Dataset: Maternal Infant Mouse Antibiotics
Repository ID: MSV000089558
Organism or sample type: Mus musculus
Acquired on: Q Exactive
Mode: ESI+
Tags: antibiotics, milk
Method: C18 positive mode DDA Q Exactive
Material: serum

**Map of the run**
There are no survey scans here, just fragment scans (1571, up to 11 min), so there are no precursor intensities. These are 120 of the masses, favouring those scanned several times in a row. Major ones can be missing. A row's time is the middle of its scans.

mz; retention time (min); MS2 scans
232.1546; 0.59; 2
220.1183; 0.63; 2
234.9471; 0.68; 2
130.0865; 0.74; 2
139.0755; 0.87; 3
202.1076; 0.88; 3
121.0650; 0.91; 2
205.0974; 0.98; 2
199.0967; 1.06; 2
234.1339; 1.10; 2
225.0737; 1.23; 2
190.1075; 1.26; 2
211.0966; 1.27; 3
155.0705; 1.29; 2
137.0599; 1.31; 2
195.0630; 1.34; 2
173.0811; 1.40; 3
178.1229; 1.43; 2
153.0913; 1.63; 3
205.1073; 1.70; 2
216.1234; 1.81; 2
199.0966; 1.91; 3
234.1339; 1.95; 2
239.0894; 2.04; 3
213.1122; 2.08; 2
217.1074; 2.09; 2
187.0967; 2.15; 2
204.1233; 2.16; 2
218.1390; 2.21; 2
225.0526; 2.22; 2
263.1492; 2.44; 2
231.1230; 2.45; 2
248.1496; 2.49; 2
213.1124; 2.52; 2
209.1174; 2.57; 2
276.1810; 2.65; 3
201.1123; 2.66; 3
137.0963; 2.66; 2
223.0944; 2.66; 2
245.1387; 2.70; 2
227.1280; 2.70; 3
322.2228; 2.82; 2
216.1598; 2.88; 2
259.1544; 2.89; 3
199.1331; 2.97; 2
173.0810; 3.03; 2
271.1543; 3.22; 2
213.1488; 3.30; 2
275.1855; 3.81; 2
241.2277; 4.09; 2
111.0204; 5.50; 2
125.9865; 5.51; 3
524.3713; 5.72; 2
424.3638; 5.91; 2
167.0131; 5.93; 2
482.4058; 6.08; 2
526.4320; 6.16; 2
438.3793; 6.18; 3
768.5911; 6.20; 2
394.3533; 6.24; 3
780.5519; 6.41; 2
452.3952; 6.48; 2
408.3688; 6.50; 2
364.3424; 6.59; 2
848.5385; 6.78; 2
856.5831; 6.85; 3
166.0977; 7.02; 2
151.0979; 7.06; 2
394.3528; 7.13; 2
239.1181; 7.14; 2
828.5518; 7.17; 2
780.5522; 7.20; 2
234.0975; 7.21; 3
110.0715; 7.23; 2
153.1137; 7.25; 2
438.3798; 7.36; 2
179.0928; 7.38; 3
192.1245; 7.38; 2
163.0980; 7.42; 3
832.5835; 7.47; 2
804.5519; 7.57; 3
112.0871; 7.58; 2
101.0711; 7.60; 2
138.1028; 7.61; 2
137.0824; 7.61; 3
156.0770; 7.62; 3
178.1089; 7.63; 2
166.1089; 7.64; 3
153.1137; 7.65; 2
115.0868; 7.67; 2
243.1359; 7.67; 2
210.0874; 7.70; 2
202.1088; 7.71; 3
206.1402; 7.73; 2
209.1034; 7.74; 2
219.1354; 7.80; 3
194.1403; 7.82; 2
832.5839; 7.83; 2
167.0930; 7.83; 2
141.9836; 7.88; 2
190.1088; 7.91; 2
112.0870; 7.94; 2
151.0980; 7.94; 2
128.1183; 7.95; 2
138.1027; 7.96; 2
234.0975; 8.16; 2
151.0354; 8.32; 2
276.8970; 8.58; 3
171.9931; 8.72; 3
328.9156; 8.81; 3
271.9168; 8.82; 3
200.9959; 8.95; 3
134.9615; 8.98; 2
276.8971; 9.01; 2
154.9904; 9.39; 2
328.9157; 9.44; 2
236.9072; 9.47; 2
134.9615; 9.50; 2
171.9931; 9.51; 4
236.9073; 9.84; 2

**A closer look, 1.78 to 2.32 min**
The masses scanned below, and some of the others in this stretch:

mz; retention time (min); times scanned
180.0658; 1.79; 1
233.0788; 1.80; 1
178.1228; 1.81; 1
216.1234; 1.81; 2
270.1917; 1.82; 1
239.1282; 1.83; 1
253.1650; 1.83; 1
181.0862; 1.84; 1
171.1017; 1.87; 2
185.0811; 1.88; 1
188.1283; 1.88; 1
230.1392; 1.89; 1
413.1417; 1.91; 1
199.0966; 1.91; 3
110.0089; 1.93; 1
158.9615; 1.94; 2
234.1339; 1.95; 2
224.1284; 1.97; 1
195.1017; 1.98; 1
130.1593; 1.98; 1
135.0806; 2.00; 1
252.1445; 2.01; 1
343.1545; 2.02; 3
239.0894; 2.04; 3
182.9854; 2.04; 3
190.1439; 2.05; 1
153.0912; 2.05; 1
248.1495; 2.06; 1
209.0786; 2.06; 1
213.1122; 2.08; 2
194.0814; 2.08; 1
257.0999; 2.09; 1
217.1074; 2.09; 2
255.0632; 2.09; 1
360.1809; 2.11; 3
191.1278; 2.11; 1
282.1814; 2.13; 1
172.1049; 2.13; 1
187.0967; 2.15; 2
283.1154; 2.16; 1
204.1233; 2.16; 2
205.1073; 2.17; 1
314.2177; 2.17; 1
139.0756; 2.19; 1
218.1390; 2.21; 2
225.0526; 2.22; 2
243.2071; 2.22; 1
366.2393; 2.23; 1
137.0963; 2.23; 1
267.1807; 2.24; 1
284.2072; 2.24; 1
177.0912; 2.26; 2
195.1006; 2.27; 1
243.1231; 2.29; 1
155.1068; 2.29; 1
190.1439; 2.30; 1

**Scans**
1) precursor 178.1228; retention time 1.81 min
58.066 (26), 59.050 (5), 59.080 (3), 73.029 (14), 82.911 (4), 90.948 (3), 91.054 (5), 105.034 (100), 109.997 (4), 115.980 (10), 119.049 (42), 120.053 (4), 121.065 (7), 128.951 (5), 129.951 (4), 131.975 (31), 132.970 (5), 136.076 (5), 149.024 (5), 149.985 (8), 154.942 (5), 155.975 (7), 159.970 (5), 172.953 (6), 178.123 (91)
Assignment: Best ion formula, uncertain: C11H16NO+.
Peak assignments:
178.123 C11H16NO+ precursor
136.076 C8H10NO+ (C3H6 lost)
121.065 C8H9O+ (C3H7N lost)
119.049 C8H7O+ (C3H9N lost)
105.034 C7H5O+ (C4H11N lost)
91.054 C7H7+ (C4H9NO lost)
59.050 C3H7O+
58.066 C3H8N+
Possible structures for C11H16NO [M]+ (probability):
trimethyl(phenacyl)azanium, C[N+](C)(C)CC(=O)c1ccccc1: 0.10
none of these: 0.90

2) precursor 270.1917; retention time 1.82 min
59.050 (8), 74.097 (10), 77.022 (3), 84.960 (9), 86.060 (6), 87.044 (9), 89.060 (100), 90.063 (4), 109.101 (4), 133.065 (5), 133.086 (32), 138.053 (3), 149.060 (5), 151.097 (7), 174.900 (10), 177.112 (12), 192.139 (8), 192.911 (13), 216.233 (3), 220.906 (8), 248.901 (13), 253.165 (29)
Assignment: Tentatively 2,5,8,11,14-Pentaoxahexadecan-16-ol, COCCOCCOCCOCCOCCO (C11H24O6, [M+NH4]+). Class: Organooxygen compounds.
Peak assignments:
253.165 C11H25O6+ (NH3 lost)
177.112 C8H17O4+
151.097 C6H15O4+
133.086 C6H13O3+
133.065 C9H9O+
89.060 C4H9O2+
87.044 C4H7O2+
59.050 C3H7O+
Possible structures for C11H24O6 [M+NH4]+ (probability):
2,5,8,11,14-Pentaoxahexadecan-16-ol, COCCOCCOCCOCCOCCO: 0.55
OCCCOCCOCCOCCOCCO (in silico): 0.03
none of these: 0.42

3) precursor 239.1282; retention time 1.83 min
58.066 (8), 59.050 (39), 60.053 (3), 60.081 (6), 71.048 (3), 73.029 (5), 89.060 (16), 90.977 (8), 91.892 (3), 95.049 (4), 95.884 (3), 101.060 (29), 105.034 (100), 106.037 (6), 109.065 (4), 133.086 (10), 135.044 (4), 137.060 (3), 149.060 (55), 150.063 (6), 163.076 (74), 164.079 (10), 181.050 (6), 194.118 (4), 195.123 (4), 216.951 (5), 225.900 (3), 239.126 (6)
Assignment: Likely formula C13H18O4 ([M+H]+, ion C13H19O4+).
Peak assignments:
239.126 C13H19O4+ precursor
181.050 C9H9O4+ (C4H10 lost)
163.076 C10H11O2+ (C3H8O2 lost)
149.060 C9H9O2+ (C4H10O2 lost)
135.044 C8H7O2+
133.086 C6H13O3+
105.034 C7H5O+
101.060 C5H9O2+
89.060 C4H9O2+
73.029 C3H5O2+
59.050 C3H7O+

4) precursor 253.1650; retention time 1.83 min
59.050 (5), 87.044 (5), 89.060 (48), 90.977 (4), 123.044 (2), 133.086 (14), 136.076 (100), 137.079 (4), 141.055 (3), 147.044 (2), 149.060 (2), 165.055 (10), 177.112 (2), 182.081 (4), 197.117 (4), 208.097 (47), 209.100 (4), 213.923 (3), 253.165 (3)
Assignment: Elutes with scan 2, and together they fit one molecule, C11H24O6, as [M+NH4]+ there and [M+H]+ here. The ion is then C11H25O6+.

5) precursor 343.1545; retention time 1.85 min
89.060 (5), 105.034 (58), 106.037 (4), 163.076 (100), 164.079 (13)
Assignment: Tentatively Di(propylene glycol) dibenzoate, CC(COCC(C)OC(=O)c1ccccc1)OC(=O)c1ccccc1 (C20H22O5, [M+H]+). Class: Benzene and substituted derivatives.
Peak assignments:
163.076 C10H11O2+
105.034 C7H5O+
Possible structures for C20H22O5 [M+H]+ (probability):
Di(propylene glycol) dibenzoate, CC(COCC(C)OC(=O)c1ccccc1)OC(=O)c1ccccc1: 0.61
2-(2-benzoyloxypropoxy)propyl benzoate, CC(COC(=O)c1ccccc1)OCC(C)OC(=O)c1ccccc1: 0.11
3-(3-benzoyloxypropoxy)propyl benzoate, O=C(OCCCOCCCOC(=O)c1ccccc1)c1ccccc1: 0.10
2-(1-benzoyloxypropan-2-yloxy)propyl benzoate, CC(COC(=O)c1ccccc1)OC(C)COC(=O)c1ccccc1: 0.09
none of these: 0.09

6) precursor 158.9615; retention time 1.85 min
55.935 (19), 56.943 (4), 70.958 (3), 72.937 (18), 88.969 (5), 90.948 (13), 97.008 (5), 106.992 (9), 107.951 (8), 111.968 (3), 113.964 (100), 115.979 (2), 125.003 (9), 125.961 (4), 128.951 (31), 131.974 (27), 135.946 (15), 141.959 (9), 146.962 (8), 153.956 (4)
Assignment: Likely salt cluster ion.

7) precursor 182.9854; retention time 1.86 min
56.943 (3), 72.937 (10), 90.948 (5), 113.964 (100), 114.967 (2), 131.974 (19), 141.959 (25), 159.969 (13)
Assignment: Likely inorganic or metal-containing ion.

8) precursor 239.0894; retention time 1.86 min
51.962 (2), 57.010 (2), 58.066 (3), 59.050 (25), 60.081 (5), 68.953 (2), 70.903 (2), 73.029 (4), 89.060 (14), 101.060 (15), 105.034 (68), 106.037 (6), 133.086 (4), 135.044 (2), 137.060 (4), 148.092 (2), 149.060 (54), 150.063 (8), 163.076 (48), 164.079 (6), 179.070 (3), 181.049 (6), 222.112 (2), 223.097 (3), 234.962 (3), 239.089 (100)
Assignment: Best ion formula, uncertain: C10H16NaO5+. Another ion of the same compound would help confirm this.
Peak assignments:
239.089 C10H16NaO5+ precursor
163.076 C10H11O2+
149.060 C9H9O2+
137.060 C8H9O2+
133.086 C6H13O3+
105.034 C7H5O+
101.060 C5H9O2+
89.060 C4H9O2+
73.029 C3H5O2+
59.050 C3H7O+

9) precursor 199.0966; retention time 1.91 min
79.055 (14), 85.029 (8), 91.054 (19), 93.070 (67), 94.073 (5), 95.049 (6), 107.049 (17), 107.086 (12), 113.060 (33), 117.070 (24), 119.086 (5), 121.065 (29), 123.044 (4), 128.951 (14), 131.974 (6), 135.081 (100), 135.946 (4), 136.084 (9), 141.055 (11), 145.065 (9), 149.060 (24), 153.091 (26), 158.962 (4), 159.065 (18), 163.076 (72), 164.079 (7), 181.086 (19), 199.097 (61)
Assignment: The ion is C10H15O4+.
Peak assignments:
199.097 C10H15O4+ precursor
181.086 C10H13O3+ (H2O lost)
163.076 C10H11O2+ (2 H2O lost)
159.065 C7H11O4+ (C3H4 lost)
153.091 C9H13O2+ (CH2O2 lost)
149.060 C9H9O2+
145.065 C10H9O+ (3 H2O lost)
141.055 C7H9O3+ (C3H6O lost)
135.081 C9H11O+ (CH2O2 + H2O lost)
123.044 C7H7O2+ (C3H8O2 lost)
121.065 C8H9O+ (C2H6O3 lost)
119.086 C9H11+ (CH4O4 lost)
117.070 C9H9+
113.060 C6H9O2+ (C4H6O2 lost)
107.086 C8H11+ (C2H4O4 lost)
107.049 C7H7O+ (C3H8O3 lost)
95.049 C6H7O+
93.070 C7H9+
91.054 C7H7+
85.029 C4H5O2+
79.055 C6H7+

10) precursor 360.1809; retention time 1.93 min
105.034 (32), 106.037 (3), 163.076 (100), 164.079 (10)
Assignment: Tentatively Di(propylene glycol) dibenzoate, CC(COCC(C)OC(=O)c1ccccc1)OC(=O)c1ccccc1 (C20H22O5, [M+NH4]+). Class: Benzene and substituted derivatives.
Peak assignments:
163.076 C10H11O2+
105.034 C7H5O+
Possible structures for C20H22O5 [M+NH4]+ (probability):
Di(propylene glycol) dibenzoate, CC(COCC(C)OC(=O)c1ccccc1)OC(=O)c1ccccc1: 0.63
2-(2-benzoyloxypropoxy)propyl benzoate, CC(COC(=O)c1ccccc1)OCC(C)OC(=O)c1ccccc1: 0.14
2-(1-benzoyloxypropan-2-yloxy)propyl benzoate, CC(COC(=O)c1ccccc1)OC(C)COC(=O)c1ccccc1: 0.06
3-(3-benzoyloxypropoxy)propyl benzoate, O=C(OCCCOCCCOC(=O)c1ccccc1)c1ccccc1: 0.04
none of these: 0.13

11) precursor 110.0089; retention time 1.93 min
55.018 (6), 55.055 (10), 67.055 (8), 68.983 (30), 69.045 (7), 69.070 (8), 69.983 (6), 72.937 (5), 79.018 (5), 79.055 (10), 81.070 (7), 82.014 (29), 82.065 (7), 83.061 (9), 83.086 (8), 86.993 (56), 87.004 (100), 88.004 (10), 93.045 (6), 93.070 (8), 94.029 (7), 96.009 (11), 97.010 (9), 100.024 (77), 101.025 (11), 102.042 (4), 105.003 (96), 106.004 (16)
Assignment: Probably not a sample metabolite as such: magnesium adduct ion, MgC3H4NO2+.

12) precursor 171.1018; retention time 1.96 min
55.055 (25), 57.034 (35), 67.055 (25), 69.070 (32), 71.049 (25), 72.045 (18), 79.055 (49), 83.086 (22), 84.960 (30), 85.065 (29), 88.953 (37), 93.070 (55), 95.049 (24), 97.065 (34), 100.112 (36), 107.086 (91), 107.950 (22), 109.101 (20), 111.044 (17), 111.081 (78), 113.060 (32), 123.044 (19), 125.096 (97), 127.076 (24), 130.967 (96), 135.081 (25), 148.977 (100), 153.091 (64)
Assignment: Likely formula C9H14O3 ([M+H]+, ion C9H15O3+).
Peak assignments:
153.091 C9H13O2+ (H2O lost)
135.081 C9H11O+ (2 H2O lost)
127.076 C7H11O2+ (C2H4O lost)
125.096 C8H13O+ (CH2O2 lost)
123.044 C7H7O2+
113.060 C6H9O2+ (C3H6O lost)
111.081 C7H11O+ (C2H4O2 lost)
111.044 C6H7O2+ (C3H8O lost)
109.101 C8H13+ (CH2O3 lost)
107.086 C8H11+ (CH2O2 + H2O lost)
97.065 C6H9O+ (C3H6O2 lost)
95.049 C6H7O+ (C3H8O2 lost)
93.070 C7H9+ (C2H6O3 lost)
85.065 C5H9O+ (C4H6O2 lost)
83.086 C6H11+ (C3H4O3 lost)
79.055 C6H7+ (C3H8O3 lost)
71.049 C4H7O+
69.070 C5H9+
67.055 C5H7+
57.034 C3H5O+
55.055 C4H7+

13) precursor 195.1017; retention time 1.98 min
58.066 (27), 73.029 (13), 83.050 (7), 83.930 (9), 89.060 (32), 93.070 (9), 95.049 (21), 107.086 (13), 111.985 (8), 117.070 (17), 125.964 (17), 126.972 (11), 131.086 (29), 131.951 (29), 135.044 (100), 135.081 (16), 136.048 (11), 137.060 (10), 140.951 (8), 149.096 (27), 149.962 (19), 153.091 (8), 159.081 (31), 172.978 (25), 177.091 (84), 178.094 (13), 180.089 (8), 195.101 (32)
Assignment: The ion is C11H15O3+.
Peak assignments:
195.101 C11H15O3+ precursor
177.091 C11H13O2+ (H2O lost)
159.081 C11H11O+ (2 H2O lost)
153.091 C9H13O2+ (C2H2O lost)
149.096 C10H13O+ (CH2O2 lost)
137.060 C8H9O2+ (C3H6O lost)
135.081 C9H11O+ (C2H4O2 lost)
135.044 C8H7O2+ (C3H8O lost)
131.086 C10H11+ (CH2O2 + H2O lost)
117.070 C9H9+ (C2H6O3 lost)
107.086 C8H11+ (C3H4O3 lost)
95.049 C6H7O+
93.070 C7H9+
83.050 C5H7O+
73.029 C3H5O2+
Possible structures for C11H14O3 [M+H]+ (probability):
Pestalafuranone J, CC=CC1=C(C=CCCO)COC1=O: 0.04
Angupyrone D, CCC(O)C=Cc1ccc(C)c(=O)o1: 0.04
O=C1CCC2=C1C1CCCOC1OC2: 0.04
none of these: 0.88

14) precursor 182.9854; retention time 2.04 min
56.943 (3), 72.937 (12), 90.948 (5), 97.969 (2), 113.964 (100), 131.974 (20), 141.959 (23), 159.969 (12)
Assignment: Likely inorganic or metal-containing ion.

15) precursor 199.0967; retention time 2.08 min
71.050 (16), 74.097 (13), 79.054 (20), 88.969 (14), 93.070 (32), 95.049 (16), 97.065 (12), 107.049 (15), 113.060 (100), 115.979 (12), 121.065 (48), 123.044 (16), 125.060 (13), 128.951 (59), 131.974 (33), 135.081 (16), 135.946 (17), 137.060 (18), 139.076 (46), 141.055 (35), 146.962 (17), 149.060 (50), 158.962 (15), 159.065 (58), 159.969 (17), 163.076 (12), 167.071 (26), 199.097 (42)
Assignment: Likely formula C10H14O4 ([M+H]+, ion C10H15O4+).
Peak assignments:
199.097 C10H15O4+ precursor
167.071 C9H11O3+ (CH4O lost)
163.076 C10H11O2+ (2 H2O lost)
159.065 C7H11O4+ (C3H4 lost)
149.060 C9H9O2+
141.055 C7H9O3+ (C3H6O lost)
139.076 C8H11O2+ (C2H4O2 lost)
137.060 C8H9O2+ (C2H6O2 lost)
135.081 C9H11O+ (CH2O2 + H2O lost)
125.060 C7H9O2+ (C3H6O2 lost)
123.044 C7H7O2+ (C3H8O2 lost)
121.065 C8H9O+ (C2H6O3 lost)
113.060 C6H9O2+ (C4H6O2 lost)
107.049 C7H7O+ (C3H8O3 lost)
97.065 C6H9O+
95.049 C6H7O+
93.070 C7H9+
79.054 C6H7+
71.050 C4H7O+

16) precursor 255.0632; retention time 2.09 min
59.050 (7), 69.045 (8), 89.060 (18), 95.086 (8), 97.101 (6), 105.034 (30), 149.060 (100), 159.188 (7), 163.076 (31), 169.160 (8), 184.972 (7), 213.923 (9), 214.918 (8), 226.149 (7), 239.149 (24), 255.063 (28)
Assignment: Likely formula C10H16O5 ([M+K]+, ion C10H16KO5+). Another ion of the same compound would help confirm this.
Peak assignments:
255.063 C10H16KO5+ precursor
163.076 C10H11O2+
149.060 C9H9O2+
105.034 C7H5O+
97.101 C7H13+
95.086 C7H11+
89.060 C4H9O2+
59.050 C3H7O+

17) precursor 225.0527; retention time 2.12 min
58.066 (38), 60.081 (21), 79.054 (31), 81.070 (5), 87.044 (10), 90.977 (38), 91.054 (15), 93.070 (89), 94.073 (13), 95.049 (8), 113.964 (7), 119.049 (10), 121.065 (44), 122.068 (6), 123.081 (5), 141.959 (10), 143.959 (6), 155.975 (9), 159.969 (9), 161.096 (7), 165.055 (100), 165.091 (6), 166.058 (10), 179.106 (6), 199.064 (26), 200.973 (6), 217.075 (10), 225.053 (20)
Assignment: The ion is C9H14KO4+. Another ion of the same compound would help confirm this.

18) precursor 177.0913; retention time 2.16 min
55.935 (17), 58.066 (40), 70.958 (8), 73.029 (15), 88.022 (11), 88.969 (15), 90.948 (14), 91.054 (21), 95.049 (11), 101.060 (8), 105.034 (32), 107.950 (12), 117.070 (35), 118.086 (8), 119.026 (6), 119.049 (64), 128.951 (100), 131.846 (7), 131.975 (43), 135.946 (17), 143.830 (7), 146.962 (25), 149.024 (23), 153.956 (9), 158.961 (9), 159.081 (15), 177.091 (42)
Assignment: The ion is C11H13O2+. This scan alone may not settle the call. Much of the strong signal is not assigned to this ion.

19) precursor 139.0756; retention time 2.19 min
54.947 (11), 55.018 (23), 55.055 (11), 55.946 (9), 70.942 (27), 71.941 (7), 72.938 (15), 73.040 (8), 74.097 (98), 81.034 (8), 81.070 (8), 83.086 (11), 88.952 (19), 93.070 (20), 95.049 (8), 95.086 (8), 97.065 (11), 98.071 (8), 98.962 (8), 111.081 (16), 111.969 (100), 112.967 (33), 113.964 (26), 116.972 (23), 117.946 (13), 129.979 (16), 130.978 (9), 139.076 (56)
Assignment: Best ion formula, uncertain: C8H11O2+. Much of the strong signal is not assigned to this ion.

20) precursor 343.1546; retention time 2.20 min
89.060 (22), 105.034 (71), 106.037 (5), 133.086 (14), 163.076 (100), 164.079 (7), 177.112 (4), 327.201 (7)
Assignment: Tentatively Di(propylene glycol) dibenzoate, CC(COCC(C)OC(=O)c1ccccc1)OC(=O)c1ccccc1 (C20H22O5, [M+H]+). Class: Benzene and substituted derivatives.
Peak assignments:
163.076 C10H11O2+
105.034 C7H5O+
Possible structures for C20H22O5 [M+H]+ (probability):
Di(propylene glycol) dibenzoate, CC(COCC(C)OC(=O)c1ccccc1)OC(=O)c1ccccc1: 0.59
2-(2-benzoyloxypropoxy)propyl benzoate, CC(COC(=O)c1ccccc1)OCC(C)OC(=O)c1ccccc1: 0.11
3-(3-benzoyloxypropoxy)propyl benzoate, O=C(OCCCOCCCOC(=O)c1ccccc1)c1ccccc1: 0.10
2-(1-benzoyloxypropan-2-yloxy)propyl benzoate, CC(COC(=O)c1ccccc1)OC(C)COC(=O)c1ccccc1: 0.09
none of these: 0.11

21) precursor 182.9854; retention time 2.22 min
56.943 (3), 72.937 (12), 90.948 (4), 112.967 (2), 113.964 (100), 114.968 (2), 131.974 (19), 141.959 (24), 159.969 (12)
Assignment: Likely inorganic or metal-containing ion.

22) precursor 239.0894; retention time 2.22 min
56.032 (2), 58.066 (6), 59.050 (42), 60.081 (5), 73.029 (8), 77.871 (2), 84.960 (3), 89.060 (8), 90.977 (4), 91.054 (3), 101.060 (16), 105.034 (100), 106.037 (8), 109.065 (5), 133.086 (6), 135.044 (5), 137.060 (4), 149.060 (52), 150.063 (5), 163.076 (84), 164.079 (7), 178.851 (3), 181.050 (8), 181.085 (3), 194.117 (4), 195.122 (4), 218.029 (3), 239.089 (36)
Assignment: Appears at about the same time as scan 16, and the two masses fit one molecule, C10H16O5, as [M+K]+ there and [M+Na]+ here. That would make the ion C10H16NaO5+.
Peak assignments:
239.089 C10H16NaO5+ precursor
163.076 C10H11O2+
149.060 C9H9O2+
137.060 C8H9O2+
135.044 C8H7O2+
133.086 C6H13O3+
109.065 C7H9O+
105.034 C7H5O+
101.060 C5H9O2+
89.060 C4H9O2+
73.029 C3H5O2+
59.050 C3H7O+

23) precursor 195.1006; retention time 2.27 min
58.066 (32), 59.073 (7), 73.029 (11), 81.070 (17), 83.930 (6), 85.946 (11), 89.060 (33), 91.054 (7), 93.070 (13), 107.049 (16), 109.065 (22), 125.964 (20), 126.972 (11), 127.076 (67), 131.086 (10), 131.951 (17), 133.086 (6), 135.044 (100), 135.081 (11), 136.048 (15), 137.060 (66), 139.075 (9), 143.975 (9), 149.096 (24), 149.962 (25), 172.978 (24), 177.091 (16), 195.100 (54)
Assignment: Mass differences fit C2H4O2 to 135.081. By mass alone: 149.096 C10H13O+, 137.060 C8H9O2+, 135.081 C9H11O+, 133.086 C6H13O3+, 131.086 C10H11+, 127.076 C7H11O2+, 109.065 C7H9O+, 107.049 C7H7O+, 93.070 C7H9+, 91.054 C7H7+, 89.060 C4H9O2+, 81.070 C6H9+, 73.029 C3H5O2+, 58.066 C3H8N+. Commonly read as 89.060 (polyethylene glycol unit), though other structures fit.

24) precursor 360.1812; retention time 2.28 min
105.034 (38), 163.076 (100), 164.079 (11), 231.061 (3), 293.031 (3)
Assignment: Tentatively Di(propylene glycol) dibenzoate, CC(COCC(C)OC(=O)c1ccccc1)OC(=O)c1ccccc1 (C20H22O5, [M+NH4]+). Class: Benzene and substituted derivatives.
Peak assignments:
163.076 C10H11O2+
105.034 C7H5O+
Possible structures for C20H22O5 [M+NH4]+ (probability):
Di(propylene glycol) dibenzoate, CC(COCC(C)OC(=O)c1ccccc1)OC(=O)c1ccccc1: 0.63
2-(2-benzoyloxypropoxy)propyl benzoate, CC(COC(=O)c1ccccc1)OCC(C)OC(=O)c1ccccc1: 0.14
2-(1-benzoyloxypropan-2-yloxy)propyl benzoate, CC(COC(=O)c1ccccc1)OC(C)COC(=O)c1ccccc1: 0.06
3-(3-benzoyloxypropoxy)propyl benzoate, O=C(OCCCOCCCOC(=O)c1ccccc1)c1ccccc1: 0.04
none of these: 0.13

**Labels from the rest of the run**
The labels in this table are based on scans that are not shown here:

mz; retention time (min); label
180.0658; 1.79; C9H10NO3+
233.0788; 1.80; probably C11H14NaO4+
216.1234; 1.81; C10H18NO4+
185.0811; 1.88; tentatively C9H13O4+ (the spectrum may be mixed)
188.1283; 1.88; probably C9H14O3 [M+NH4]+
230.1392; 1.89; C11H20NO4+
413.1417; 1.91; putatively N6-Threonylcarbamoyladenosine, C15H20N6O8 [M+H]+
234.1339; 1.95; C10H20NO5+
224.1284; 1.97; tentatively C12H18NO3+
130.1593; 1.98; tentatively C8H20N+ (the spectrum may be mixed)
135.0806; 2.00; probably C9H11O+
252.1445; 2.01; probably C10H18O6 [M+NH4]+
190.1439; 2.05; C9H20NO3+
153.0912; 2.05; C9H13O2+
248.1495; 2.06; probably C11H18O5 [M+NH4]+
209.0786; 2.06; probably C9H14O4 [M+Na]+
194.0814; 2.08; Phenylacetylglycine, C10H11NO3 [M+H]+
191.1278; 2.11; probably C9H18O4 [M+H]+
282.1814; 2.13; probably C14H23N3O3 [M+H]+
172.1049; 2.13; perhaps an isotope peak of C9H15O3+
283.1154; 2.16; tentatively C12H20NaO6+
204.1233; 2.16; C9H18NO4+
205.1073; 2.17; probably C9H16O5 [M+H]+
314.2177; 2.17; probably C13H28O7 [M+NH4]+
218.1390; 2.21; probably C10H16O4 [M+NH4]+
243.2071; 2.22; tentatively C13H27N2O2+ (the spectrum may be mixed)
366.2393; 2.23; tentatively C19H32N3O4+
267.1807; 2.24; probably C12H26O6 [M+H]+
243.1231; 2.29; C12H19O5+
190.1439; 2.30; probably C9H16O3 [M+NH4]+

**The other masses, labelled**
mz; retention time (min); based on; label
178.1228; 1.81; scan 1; tentatively C11H16NO+
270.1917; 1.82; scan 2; tentatively 2,5,8,11,14-Pentaoxahexadecan-16-ol, C11H24O6 [M+NH4]+, usually a lab contaminant
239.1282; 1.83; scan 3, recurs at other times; probably C13H18O4 [M+H]+ (perhaps background, or a peak's tail)
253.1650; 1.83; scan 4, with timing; probably [M+H]+ of the molecule that gives 270.1917 (tentatively 2,5,8,11,14-Pentaoxahexadecan-16-ol), usually a lab contaminant
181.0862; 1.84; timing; probably [M+H-H2O]+ of the molecule that gives 199.0966 (C10H14O4)
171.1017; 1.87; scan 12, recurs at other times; probably C9H14O3 [M+H]+ (perhaps background, or a peak's tail)
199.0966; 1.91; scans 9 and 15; probably C10H14O4 [M+H]+
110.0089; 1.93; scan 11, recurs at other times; probably a magnesium adduct ion (perhaps background, or a peak's tail)
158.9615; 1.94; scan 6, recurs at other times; probably a salt cluster ion (perhaps background, or a peak's tail)
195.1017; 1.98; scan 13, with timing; probably [M+H-2H2O]+ of the molecule that gives 248.1495 (C11H18O5)
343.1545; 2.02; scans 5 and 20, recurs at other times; tentatively Di(propylene glycol) dibenzoate, C20H22O5 [M+H]+, usually a lab contaminant (perhaps background, or a peak's tail)
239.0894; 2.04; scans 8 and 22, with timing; probably [M+Na]+ of the molecule that gives 255.0632 (C10H16O5)
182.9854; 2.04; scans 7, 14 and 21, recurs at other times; probably an inorganic or metal-containing ion (perhaps background, or a peak's tail)
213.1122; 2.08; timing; probably [M+H-H2O]+ of the molecule that gives 248.1495 (C11H18O5)
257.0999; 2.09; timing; probably [M+Na]+ of the molecule that gives 252.1445 (C10H18O6)
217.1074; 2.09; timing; probably [M+H]+ of the molecule that gives 255.0632 (C10H16O5)
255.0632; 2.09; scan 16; probably C10H16O5 [M+K]+
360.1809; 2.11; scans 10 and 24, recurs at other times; tentatively Di(propylene glycol) dibenzoate, C20H22O5 [M+NH4]+, usually a lab contaminant (perhaps background, or a peak's tail)
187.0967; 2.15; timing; probably [M+H-H2O]+ of the molecule that gives 205.1073 (C9H16O5)
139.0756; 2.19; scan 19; tentatively C8H11O2+ (the spectrum may be mixed)
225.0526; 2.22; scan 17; probably C9H14KO4+
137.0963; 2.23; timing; probably [M+H-2H2O]+ of the molecule that gives 190.1439 (C9H16O3)
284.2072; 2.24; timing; probably [M+NH4]+ of the molecule that gives 267.1807 (C12H26O6)
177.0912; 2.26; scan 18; probably C11H13O2+ (the spectrum may be mixed)
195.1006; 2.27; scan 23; unknown
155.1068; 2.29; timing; probably [M+H-H2O]+ of the molecule that gives 190.1439 (C9H16O3)

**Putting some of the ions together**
- At 1.82 min, 2 masses probably come from one molecule, tentatively 2,5,8,11,14-Pentaoxahexadecan-16-ol (C11H24O6), usually a lab contaminant: 270.1917 [M+NH4]+ and 253.1650 [M+H]+.
- At 1.91 min, 2 masses probably come from one molecule, C10H14O4: 199.0966 [M+H]+ and 181.0862 [M+H-H2O]+.
- At 2.01 min, 2 masses probably come from one molecule, C10H18O6: 252.1445 [M+NH4]+ and 257.0999 [M+Na]+.
- At 2.06 min, 3 masses probably come from one molecule, C11H18O5: 248.1495 [M+NH4]+, 213.1122 [M+H-H2O]+ and 195.1017 [M+H-2H2O]+.
- At 2.09 min, 3 masses probably come from one molecule, C10H16O5: 255.0632 [M+K]+, 217.1074 [M+H]+ and 239.0894 [M+Na]+.
- At 2.17 min, 2 masses probably come from one molecule, C9H16O5: 205.1073 [M+H]+ and 187.0967 [M+H-H2O]+.
- At 2.24 min, 2 masses probably come from one molecule, C12H26O6: 267.1807 [M+H]+ and 284.2072 [M+NH4]+.
- At 2.30 min, 3 masses probably come from one molecule, C9H16O3: 190.1439 [M+NH4]+, 155.1068 [M+H-H2O]+ and 137.0963 [M+H-2H2O]+.